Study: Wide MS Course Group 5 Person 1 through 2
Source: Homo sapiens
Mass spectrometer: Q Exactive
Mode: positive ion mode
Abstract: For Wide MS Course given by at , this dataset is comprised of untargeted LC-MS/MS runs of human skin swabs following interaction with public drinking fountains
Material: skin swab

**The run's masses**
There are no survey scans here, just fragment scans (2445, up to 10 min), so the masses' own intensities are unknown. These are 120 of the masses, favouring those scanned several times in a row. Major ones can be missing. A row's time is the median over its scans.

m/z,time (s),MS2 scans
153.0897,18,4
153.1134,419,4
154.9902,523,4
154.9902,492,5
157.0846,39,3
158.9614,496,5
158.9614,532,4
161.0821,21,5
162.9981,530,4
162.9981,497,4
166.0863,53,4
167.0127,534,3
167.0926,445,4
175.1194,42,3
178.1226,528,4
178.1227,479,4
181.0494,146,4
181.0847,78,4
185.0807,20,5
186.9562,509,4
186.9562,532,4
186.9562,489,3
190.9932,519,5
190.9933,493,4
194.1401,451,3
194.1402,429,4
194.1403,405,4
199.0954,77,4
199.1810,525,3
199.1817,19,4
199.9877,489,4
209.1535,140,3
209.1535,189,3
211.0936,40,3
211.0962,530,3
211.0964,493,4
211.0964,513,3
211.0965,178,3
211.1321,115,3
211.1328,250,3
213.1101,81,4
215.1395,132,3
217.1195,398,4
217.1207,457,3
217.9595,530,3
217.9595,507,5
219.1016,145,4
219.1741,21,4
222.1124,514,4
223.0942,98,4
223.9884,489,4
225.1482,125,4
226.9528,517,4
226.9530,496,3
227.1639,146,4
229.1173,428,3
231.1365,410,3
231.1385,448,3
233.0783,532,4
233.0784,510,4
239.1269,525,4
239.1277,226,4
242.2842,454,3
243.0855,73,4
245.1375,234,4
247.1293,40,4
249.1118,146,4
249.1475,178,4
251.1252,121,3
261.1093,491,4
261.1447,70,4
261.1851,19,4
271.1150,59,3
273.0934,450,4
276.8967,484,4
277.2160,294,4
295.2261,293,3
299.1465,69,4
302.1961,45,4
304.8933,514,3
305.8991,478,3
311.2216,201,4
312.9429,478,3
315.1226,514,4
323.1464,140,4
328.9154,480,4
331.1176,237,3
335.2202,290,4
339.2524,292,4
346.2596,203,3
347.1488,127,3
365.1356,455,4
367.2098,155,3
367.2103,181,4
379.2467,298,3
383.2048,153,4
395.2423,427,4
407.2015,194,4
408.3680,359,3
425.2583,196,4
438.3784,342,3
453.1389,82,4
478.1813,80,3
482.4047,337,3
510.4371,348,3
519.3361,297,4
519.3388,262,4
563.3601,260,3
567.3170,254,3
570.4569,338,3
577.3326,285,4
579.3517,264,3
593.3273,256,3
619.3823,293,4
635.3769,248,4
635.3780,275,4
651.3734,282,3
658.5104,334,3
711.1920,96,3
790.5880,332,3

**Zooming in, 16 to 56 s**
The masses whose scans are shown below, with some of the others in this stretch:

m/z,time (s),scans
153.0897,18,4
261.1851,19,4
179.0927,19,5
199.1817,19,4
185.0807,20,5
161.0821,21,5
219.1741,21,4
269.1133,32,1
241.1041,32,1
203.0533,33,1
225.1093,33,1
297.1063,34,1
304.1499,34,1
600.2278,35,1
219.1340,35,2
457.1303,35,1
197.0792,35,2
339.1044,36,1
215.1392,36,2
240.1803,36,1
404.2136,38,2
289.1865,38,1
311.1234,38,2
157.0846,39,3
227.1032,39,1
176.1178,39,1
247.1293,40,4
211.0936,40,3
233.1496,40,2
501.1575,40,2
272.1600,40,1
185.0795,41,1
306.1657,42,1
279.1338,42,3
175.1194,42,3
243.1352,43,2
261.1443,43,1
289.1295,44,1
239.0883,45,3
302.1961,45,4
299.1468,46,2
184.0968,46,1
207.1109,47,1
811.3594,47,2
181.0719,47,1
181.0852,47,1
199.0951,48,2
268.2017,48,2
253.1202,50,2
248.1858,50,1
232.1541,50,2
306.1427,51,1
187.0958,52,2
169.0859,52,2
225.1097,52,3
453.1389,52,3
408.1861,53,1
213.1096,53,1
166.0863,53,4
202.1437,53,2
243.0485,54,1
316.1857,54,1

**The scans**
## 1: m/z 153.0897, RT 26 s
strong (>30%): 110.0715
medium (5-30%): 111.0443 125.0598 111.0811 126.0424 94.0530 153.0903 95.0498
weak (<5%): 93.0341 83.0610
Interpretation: Ion C9H13O2+, likely [M+H]+ of C9H12O2; structure open.

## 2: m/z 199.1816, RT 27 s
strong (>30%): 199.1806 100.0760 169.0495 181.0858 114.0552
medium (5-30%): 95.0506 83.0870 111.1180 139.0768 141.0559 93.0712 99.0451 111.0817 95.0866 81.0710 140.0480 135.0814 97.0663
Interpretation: By mass alone: 100.0760 C5H10NO+.

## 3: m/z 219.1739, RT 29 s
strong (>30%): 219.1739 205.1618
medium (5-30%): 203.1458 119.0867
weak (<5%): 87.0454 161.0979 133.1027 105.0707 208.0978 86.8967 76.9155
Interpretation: Best ion formula, uncertain: C15H23O+.

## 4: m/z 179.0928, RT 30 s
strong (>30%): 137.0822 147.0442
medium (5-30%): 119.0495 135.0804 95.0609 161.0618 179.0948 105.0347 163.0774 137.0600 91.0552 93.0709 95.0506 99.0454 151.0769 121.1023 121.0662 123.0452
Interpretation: Composition C8H11N4O+; not identified further. Another ion of the same compound would help confirm this.

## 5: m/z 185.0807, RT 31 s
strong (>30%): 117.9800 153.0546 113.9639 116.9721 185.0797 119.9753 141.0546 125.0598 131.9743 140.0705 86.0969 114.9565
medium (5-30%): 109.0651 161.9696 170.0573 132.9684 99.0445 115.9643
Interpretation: Precursor loses CH4O to 153.0546, C2H4O2 to 125.0598. By mass alone: 125.0598 C7H9O2+, 109.0651 C7H9O+, 99.0445 C5H7O2+.

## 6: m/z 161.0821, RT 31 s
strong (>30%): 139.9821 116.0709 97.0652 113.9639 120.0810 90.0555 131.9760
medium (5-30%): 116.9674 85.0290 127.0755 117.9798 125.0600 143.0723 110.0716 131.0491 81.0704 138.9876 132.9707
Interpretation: Composition C8H9N4+; not identified further. This scan alone may not settle the call. Much of the strong signal is not assigned to this ion.

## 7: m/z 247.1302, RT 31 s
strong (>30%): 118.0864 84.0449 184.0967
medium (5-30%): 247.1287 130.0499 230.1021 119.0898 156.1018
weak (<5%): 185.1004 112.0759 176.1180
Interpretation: Likely gamma-glutamylvaline, CC(C)C(NC(=O)CCC(N)C(=O)O)C(=O)O (C10H18N2O5, [M+H]+). Class: Carboxylic acids and derivatives.
Fragment ions:
- 84.0449 C4H6NO+
- 118.0864 C5H12NO2+ from *NC(C(=O)O)C(C)C
- 130.0499 C5H8NO3+ from *C(=O)CCC(N)C(=O)O
- 156.1018 C8H14NO2+ (loss of C2H5NO3)
- 184.0967 C9H14NO3+ (loss of CH5NO2)
- 230.1021 C10H16NO5+ (loss of NH3)
- 247.1287 C10H19N2O5+ (precursor)
Chance of each structure for C10H18N2O5 [M+H]+:
- gamma-glutamylvaline, CC(C)C(NC(=O)CCC(N)C(=O)O)C(=O)O, p=0.72
- 2-amino-5-[[(1S)-1-carboxybutyl]amino]-5-oxopentanoic acid, CCCC(NC(=O)CCC(N)C(=O)O)C(=O)O, p=0.08
- none of these, p=0.20

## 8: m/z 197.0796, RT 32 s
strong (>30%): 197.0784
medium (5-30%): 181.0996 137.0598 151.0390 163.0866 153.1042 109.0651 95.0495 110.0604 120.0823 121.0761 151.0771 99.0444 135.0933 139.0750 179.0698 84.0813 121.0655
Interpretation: Precursor loses H2O to 179.0698, C2H6O to 151.0390, C2H4O2 to 137.0598. By mass alone: 121.0761 C7H9N2+, 121.0655 C8H9O+, 109.0651 C7H9O+, 99.0444 C5H7O2+, 95.0495 C6H7O+.

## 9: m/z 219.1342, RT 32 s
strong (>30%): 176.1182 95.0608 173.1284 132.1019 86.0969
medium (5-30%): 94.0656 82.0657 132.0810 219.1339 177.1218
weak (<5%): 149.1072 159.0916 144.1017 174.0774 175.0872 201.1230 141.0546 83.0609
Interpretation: Composition C9H19N2O4+; not identified further. Class: Carboxylic acids and derivatives.
Fragment ions:
- 82.0657 C5H8N+
- 86.0969 C5H12N+
- 94.0656 C6H8N+
- 95.0608 C5H7N2+
- 132.1019 C6H14NO2+ (loss of C3H5NO2)
- 173.1284 C8H17N2O2+ (loss of CH2O2)
- 219.1339 C9H19N2O4+ (precursor)

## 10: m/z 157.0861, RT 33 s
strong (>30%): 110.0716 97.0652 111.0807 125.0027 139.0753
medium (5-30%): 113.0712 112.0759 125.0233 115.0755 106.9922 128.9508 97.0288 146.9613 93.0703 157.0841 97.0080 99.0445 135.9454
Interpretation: Ion C8H13O3+, likely [M+H]+ of C8H12O3; structure open.

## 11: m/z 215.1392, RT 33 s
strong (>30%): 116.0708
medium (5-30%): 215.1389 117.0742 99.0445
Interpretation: Ion C10H19N2O3+, likely [M+H]+ of C10H18N2O3; structure open. This scan alone may not settle the call.
Fragment ions:
- 99.0445 C5H7O2+
- 116.0708 C5H10NO2+ (loss of C5H9NO)
- 215.1389 C10H19N2O3+ (precursor)

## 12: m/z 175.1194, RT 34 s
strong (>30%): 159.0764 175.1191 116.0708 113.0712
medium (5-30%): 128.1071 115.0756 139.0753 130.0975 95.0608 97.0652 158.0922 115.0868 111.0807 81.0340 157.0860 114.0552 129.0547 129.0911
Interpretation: Best ion formula, uncertain: C6H15N4O2+.
Fragment ions:
- 95.0608 C5H7N2+
- 113.0712 C5H9N2O+ (loss of CH6N2O)
- 114.0552 C5H8NO2+ (loss of CH7N3)
- 115.0868 C5H11N2O+ (loss of CH4N2O)
- 116.0708 C5H10NO2+ (loss of CH5N3)
- 130.0975 C5H12N3O+ (loss of CH3NO)
- 158.0922 C6H12N3O2+ (loss of NH3)
- 175.1191 C6H15N4O2+ (precursor)

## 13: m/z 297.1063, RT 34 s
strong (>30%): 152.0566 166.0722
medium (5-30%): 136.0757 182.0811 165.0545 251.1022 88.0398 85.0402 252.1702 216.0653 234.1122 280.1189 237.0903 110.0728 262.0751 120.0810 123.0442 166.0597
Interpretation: Precursor loses CH2O2 to 251.1022. By mass alone: 136.0757 C8H10NO+, 123.0442 C7H7O2+, 120.0810 C8H10N+, 88.0398 C3H6NO2+, 85.0402 C3H5N2O+. Possible markers: 136.0757 (tyrosine immonium).

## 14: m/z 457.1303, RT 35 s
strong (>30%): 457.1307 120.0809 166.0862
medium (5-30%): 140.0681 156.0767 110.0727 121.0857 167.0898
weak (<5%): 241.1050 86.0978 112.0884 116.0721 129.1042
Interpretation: By mass alone: 156.0767 C6H10N3O2+, 120.0809 C8H10N+. Possible markers: 120.0809 (phenylalanine immonium).

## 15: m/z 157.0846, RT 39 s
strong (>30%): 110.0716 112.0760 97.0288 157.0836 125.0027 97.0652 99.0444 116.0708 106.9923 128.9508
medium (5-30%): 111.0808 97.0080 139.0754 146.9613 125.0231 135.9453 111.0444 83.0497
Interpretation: Precursor loses H2O to 139.0754. By mass alone: 116.0708 C5H10NO2+, 112.0760 C6H10NO+, 111.0808 C7H11O+, 111.0444 C6H7O2+, 99.0444 C5H7O2+, 97.0652 C6H9O+, 97.0288 C5H5O2+, 83.0497 C5H7O+.

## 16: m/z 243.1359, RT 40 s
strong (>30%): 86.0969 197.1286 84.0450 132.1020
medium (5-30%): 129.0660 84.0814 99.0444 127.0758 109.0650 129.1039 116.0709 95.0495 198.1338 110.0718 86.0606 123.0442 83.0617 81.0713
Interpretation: By mass alone: 132.1020 C6H14NO2+, 129.0660 C5H9N2O2+, 127.0758 C7H11O2+, 123.0442 C7H7O2+, 116.0709 C5H10NO2+, 109.0650 C7H9O+, 99.0444 C5H7O2+, 95.0495 C6H7O+, 86.0969 C5H12N+, 86.0606 C4H8NO+, 84.0814 C5H10N+, 84.0450 C4H6NO+. Possible markers: 86.0969 (leucine or isoleucine immonium), 84.0814 (lysine or pipecolate immonium), 84.0450 (glutamate or glutamine fragment).

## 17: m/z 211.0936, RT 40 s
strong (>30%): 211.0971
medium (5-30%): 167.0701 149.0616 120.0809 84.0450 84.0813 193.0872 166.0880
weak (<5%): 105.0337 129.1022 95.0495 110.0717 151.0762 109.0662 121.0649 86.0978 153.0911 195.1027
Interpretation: By mass alone: 129.1022 C6H13N2O+, 120.0809 C8H10N+. Possible markers: 120.0809 (phenylalanine immonium).

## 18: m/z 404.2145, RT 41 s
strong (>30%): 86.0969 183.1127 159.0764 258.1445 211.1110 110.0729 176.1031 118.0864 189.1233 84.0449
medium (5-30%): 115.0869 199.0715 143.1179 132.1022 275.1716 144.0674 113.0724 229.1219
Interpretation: Tentatively CC(C)C(NC(=O)C(N)CCC(=O)O)C(=O)NC(CCCNC(N)=O)C(=O)O or a related isomer (C16H29N5O7, [M+H]+).
Fragment ions:
- 84.0449 C4H6NO+
- 86.0969 C5H12N+
- 115.0869 C5H11N2O+
- 118.0864 C5H12NO2+
- 132.1022 C6H14NO2+
- 143.1179 C7H15N2O+
- 144.0674 C9H8N2+•
- 159.0764 C6H11N2O3+
- 176.1031 C6H14N3O3+
- 183.1127 C9H15N2O2+
- 189.1233 C8H17N2O3+
- 199.0715 C8H11N2O4+
- 258.1445 C11H20N3O4+
- 275.1716 C11H23N4O4+

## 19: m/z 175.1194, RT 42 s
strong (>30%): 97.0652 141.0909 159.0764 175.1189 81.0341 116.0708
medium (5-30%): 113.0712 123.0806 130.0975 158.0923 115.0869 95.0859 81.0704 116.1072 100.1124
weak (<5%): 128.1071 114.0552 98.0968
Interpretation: Ion C6H15N4O2+, likely [M+H]+ of C6H14N4O2; structure open.

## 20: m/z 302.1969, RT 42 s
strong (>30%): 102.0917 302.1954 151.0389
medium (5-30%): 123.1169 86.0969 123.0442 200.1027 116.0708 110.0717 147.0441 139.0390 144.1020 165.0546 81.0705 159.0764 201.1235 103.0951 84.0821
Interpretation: Tentatively CC1(C)CC(OC(=O)CCC(=O)O)CC(C)(C)N1CCO (C15H27NO5, [M+H]+).
Fragment ions:
- 81.0705 C6H9+
- 86.0969 C5H12N+
- 102.0917 C5H12NO+
- 116.0708 C5H10NO2+
- 123.0442 C7H7O2+
- 123.1169 C9H15+
- 139.0390 C7H7O3+
- 144.1020 C7H14NO2+
- 147.0441 C9H7O2+
- 151.0389 C8H7O3+
- 165.0546 C9H9O3+
- 302.1954 C15H28NO5+ (precursor)
Chance of each structure for C15H27NO5 [M+H]+:
- CC1(C)CC(OC(=O)CCC(=O)O)CC(C)(C)N1CCO, p=0.68
- none of these, p=0.32

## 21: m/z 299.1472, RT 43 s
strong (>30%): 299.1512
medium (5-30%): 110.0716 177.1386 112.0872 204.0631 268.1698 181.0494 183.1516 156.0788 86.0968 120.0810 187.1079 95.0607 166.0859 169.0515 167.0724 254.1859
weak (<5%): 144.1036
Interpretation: Candidate ion formulas, none certain: C14H20N4NaO2+, score 0.08. By mass alone: 120.0810 C8H10N+, 95.0607 C5H7N2+, 86.0968 C5H12N+. Possible markers: 120.0810 (phenylalanine immonium), 86.0968 (leucine or isoleucine immonium).

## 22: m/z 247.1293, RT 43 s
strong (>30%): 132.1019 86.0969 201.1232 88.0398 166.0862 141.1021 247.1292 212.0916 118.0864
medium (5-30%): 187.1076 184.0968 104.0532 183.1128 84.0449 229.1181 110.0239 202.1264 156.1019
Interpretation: Ion C10H19N2O5+, likely [M+H]+ of C10H18N2O5; structure open. Class: Carboxylic acids and derivatives.
Fragment ions:
- 84.0449 C4H6NO+
- 86.0969 C5H12N+
- 88.0398 C3H6NO2+
- 110.0239 C5H4NO2+
- 118.0864 C5H12NO2+
- 132.1019 C6H14NO2+
- 141.1021 C7H13N2O+
- 156.1019 C8H14NO2+ (loss of C2H5NO3)
- 166.0862 C9H12NO2+
- 183.1128 C9H15N2O2+ (loss of CH2O2 + H2O)
- 184.0968 C9H14NO3+ (loss of CH5NO2)
- 187.1076 C8H15N2O3+ (loss of C2H4O2)
- 201.1232 C9H17N2O3+ (loss of CH2O2)
- 212.0916 C10H14NO4+ (loss of H2O + NH3)
- 229.1181 C10H17N2O4+ (loss of H2O)
- 247.1292 C10H19N2O5+ (precursor)

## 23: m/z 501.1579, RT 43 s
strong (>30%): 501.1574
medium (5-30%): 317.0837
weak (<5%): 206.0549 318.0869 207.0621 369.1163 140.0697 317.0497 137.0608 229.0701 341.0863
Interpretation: Tentatively COc1cc(OC)c(OC2OC(COC3OCC(O)(CO)C3O)C(O)C(O)C2O)c(OC)c1 or a related isomer (C20H30O13, [M+Na]+). Class: Organooxygen compounds.
Fragment ions:
- 137.0608 C8H9O2+
- 206.0549 C9H11NaO4+•
- 207.0621 C9H12NaO4+
- 229.0701 C10H13O6+
- 317.0497 C12H13O10+
- 317.0837 C11H18NaO9+
- 341.0863 C15H17O9+
- 369.1163 C15H22NaO9+
- 501.1574 C20H30NaO13+ (precursor)

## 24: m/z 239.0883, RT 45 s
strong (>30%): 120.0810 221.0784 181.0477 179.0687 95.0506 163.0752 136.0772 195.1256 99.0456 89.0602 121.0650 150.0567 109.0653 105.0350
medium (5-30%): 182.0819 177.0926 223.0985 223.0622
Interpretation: Precursor loses H2O to 221.0784, C2H4O2 to 179.0687. By mass alone: 109.0653 C7H9O+, 89.0602 C4H9O2+. Possible markers: 89.0602 (polyethylene glycol unit).

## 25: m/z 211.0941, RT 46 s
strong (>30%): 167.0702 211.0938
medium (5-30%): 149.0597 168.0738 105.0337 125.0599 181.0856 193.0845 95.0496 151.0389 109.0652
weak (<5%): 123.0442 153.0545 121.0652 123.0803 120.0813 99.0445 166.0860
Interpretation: Best ion formula, uncertain: C9H16NaO4+. The call may need more than this one scan.

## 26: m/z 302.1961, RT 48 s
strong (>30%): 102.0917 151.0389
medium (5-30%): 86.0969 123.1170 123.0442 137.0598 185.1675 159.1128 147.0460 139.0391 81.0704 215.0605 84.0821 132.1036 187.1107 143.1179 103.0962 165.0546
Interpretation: By mass alone: 143.1179 C7H15N2O+, 123.1170 C9H15+, 102.0917 C5H12NO+, 86.0969 C5H12N+, 81.0704 C6H9+. Possible markers: 86.0969 (leucine or isoleucine immonium).

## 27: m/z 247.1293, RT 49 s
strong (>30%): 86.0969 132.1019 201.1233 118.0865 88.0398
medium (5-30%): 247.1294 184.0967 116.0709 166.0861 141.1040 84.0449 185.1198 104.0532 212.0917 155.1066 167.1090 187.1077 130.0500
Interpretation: Ion C10H19N2O5+, likely [M+H]+ of C10H18N2O5; structure open. Class: Carboxylic acids and derivatives.
Fragment ions:
- 84.0449 C4H6NO+
- 86.0969 C5H12N+
- 88.0398 C3H6NO2+
- 116.0709 C5H10NO2+
- 118.0865 C5H12NO2+
- 130.0500 C5H8NO3+
- 132.1019 C6H14NO2+
- 155.1066 C9H15O2+ (loss of CH4N2O3)
- 166.0861 C9H12NO2+
- 184.0967 C9H14NO3+ (loss of CH5NO2)
- 187.1077 C8H15N2O3+ (loss of C2H4O2)
- 201.1233 C9H17N2O3+ (loss of CH2O2)
- 212.0917 C10H14NO4+ (loss of H2O + NH3)
- 247.1294 C10H19N2O5+ (precursor)

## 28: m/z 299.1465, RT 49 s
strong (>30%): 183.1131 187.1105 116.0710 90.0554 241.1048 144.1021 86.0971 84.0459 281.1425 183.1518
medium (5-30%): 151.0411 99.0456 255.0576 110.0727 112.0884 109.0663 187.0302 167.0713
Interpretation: By mass alone: 144.1021 C7H14NO2+, 116.0710 C5H10NO2+, 90.0554 C3H8NO2+, 86.0971 C5H12N+. Possible markers: 86.0971 (leucine or isoleucine immonium).

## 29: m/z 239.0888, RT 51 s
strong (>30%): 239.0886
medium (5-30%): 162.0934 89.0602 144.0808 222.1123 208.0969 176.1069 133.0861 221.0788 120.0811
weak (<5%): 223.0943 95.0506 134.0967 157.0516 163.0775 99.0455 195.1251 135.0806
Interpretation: Precursor loses H2O to 221.0788. By mass alone: 144.0808 C10H10N+, 134.0967 C9H12N+, 133.0861 C6H13O3+, 120.0811 C8H10N+, 89.0602 C4H9O2+. Possible markers: 133.0861 (polyethylene glycol unit), 120.0811 (phenylalanine immonium), 89.0602 (polyethylene glycol unit).

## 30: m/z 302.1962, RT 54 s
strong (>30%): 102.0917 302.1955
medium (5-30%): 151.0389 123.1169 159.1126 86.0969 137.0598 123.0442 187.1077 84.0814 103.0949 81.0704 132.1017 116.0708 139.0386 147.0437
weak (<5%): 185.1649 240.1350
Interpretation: Tentatively CC1(C)CC(OC(=O)CCC(=O)O)CC(C)(C)N1CCO (C15H27NO5, [M+H]+).
Fragment ions:
- 81.0704 C6H9+
- 84.0814 C5H10N+
- 86.0969 C5H12N+
- 102.0917 C5H12NO+
- 116.0708 C5H10NO2+
- 123.0442 C7H7O2+
- 123.1169 C9H15+
- 132.1017 C6H14NO2+
- 137.0598 C8H9O2+
- 139.0386 C7H7O3+
- 147.0437 C9H7O2+
- 151.0389 C8H7O3+
- 302.1955 C15H28NO5+ (precursor)
Chance of each structure for C15H27NO5 [M+H]+:
- CC1(C)CC(OC(=O)CCC(=O)O)CC(C)(C)N1CCO, p=0.68
- none of these, p=0.32

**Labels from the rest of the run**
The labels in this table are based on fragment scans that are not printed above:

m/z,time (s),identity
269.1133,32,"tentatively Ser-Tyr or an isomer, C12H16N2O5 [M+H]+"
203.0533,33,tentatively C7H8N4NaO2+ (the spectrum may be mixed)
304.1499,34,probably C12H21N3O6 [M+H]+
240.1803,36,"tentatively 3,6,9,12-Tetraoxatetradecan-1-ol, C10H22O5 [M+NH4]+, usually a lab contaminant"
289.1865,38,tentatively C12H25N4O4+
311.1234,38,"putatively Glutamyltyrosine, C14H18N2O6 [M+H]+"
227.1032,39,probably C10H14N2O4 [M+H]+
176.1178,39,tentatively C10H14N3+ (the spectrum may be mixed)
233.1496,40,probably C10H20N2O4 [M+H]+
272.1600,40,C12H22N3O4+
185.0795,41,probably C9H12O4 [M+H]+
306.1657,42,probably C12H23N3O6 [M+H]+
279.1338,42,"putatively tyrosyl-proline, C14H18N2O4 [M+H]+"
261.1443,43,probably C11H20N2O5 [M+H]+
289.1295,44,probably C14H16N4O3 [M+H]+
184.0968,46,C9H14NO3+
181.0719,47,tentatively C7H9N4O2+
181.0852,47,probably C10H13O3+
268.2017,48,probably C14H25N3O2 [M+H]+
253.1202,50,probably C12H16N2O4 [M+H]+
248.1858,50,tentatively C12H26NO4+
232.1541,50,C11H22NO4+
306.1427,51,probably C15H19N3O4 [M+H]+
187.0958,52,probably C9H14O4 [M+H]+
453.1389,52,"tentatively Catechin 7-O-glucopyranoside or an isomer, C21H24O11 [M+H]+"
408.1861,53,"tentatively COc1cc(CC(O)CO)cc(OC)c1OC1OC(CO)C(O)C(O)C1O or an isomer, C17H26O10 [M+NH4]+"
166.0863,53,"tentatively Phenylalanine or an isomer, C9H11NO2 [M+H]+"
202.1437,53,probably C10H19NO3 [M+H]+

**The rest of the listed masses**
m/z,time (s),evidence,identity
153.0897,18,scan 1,probably C9H12O2 [M+H]+
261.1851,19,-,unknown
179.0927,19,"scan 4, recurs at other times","probably C8H11N4O+ (perhaps background, or a peak's tail)"
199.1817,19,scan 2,unknown
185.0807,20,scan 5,unknown
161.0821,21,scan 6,probably C8H9N4+ (the spectrum may be mixed)
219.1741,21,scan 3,tentatively C15H23O+
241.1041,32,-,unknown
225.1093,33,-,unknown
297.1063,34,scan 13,unknown
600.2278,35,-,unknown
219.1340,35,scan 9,C9H19N2O4+
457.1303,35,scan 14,unknown
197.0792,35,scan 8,unknown
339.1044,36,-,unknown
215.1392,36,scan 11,probably C10H18N2O3 [M+H]+
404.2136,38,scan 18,"tentatively CC(C)C(NC(=O)C(N)CCC(=O)O)C(=O)NC(CCCNC(N)=O)C(=O)O or an isomer, C16H29N5O7 [M+H]+"
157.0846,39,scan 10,probably C8H12O3 [M+H]+
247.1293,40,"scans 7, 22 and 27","likely gamma-glutamylvaline, C10H18N2O5 [M+H]+"
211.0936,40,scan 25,tentatively C9H16NaO4+
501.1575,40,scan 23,"tentatively COc1cc(OC)c(OC2OC(COC3OCC(O)(CO)C3O)C(O)C(O)C2O)c(OC)c1 or an isomer, C20H30O13 [M+Na]+"
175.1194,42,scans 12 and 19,probably C6H14N4O2 [M+H]+
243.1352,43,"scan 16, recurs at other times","unknown (perhaps background, or a peak's tail)"
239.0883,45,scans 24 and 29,unknown
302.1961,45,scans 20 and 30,"tentatively CC1(C)CC(OC(=O)CCC(=O)O)CC(C)(C)N1CCO, C15H27NO5 [M+H]+, usually a lab contaminant"
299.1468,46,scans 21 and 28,unknown
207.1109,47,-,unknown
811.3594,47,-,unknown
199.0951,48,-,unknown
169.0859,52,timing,probably [M+H-H2O]+ of the molecule that gives 187.0958 (C9H14O4)
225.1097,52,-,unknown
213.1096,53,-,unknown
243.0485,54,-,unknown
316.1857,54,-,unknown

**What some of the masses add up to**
- At 52 s, 2 masses probably come from one molecule, C9H14O4: 187.0958 [M+H]+ and 169.0859 [M+H-H2O]+.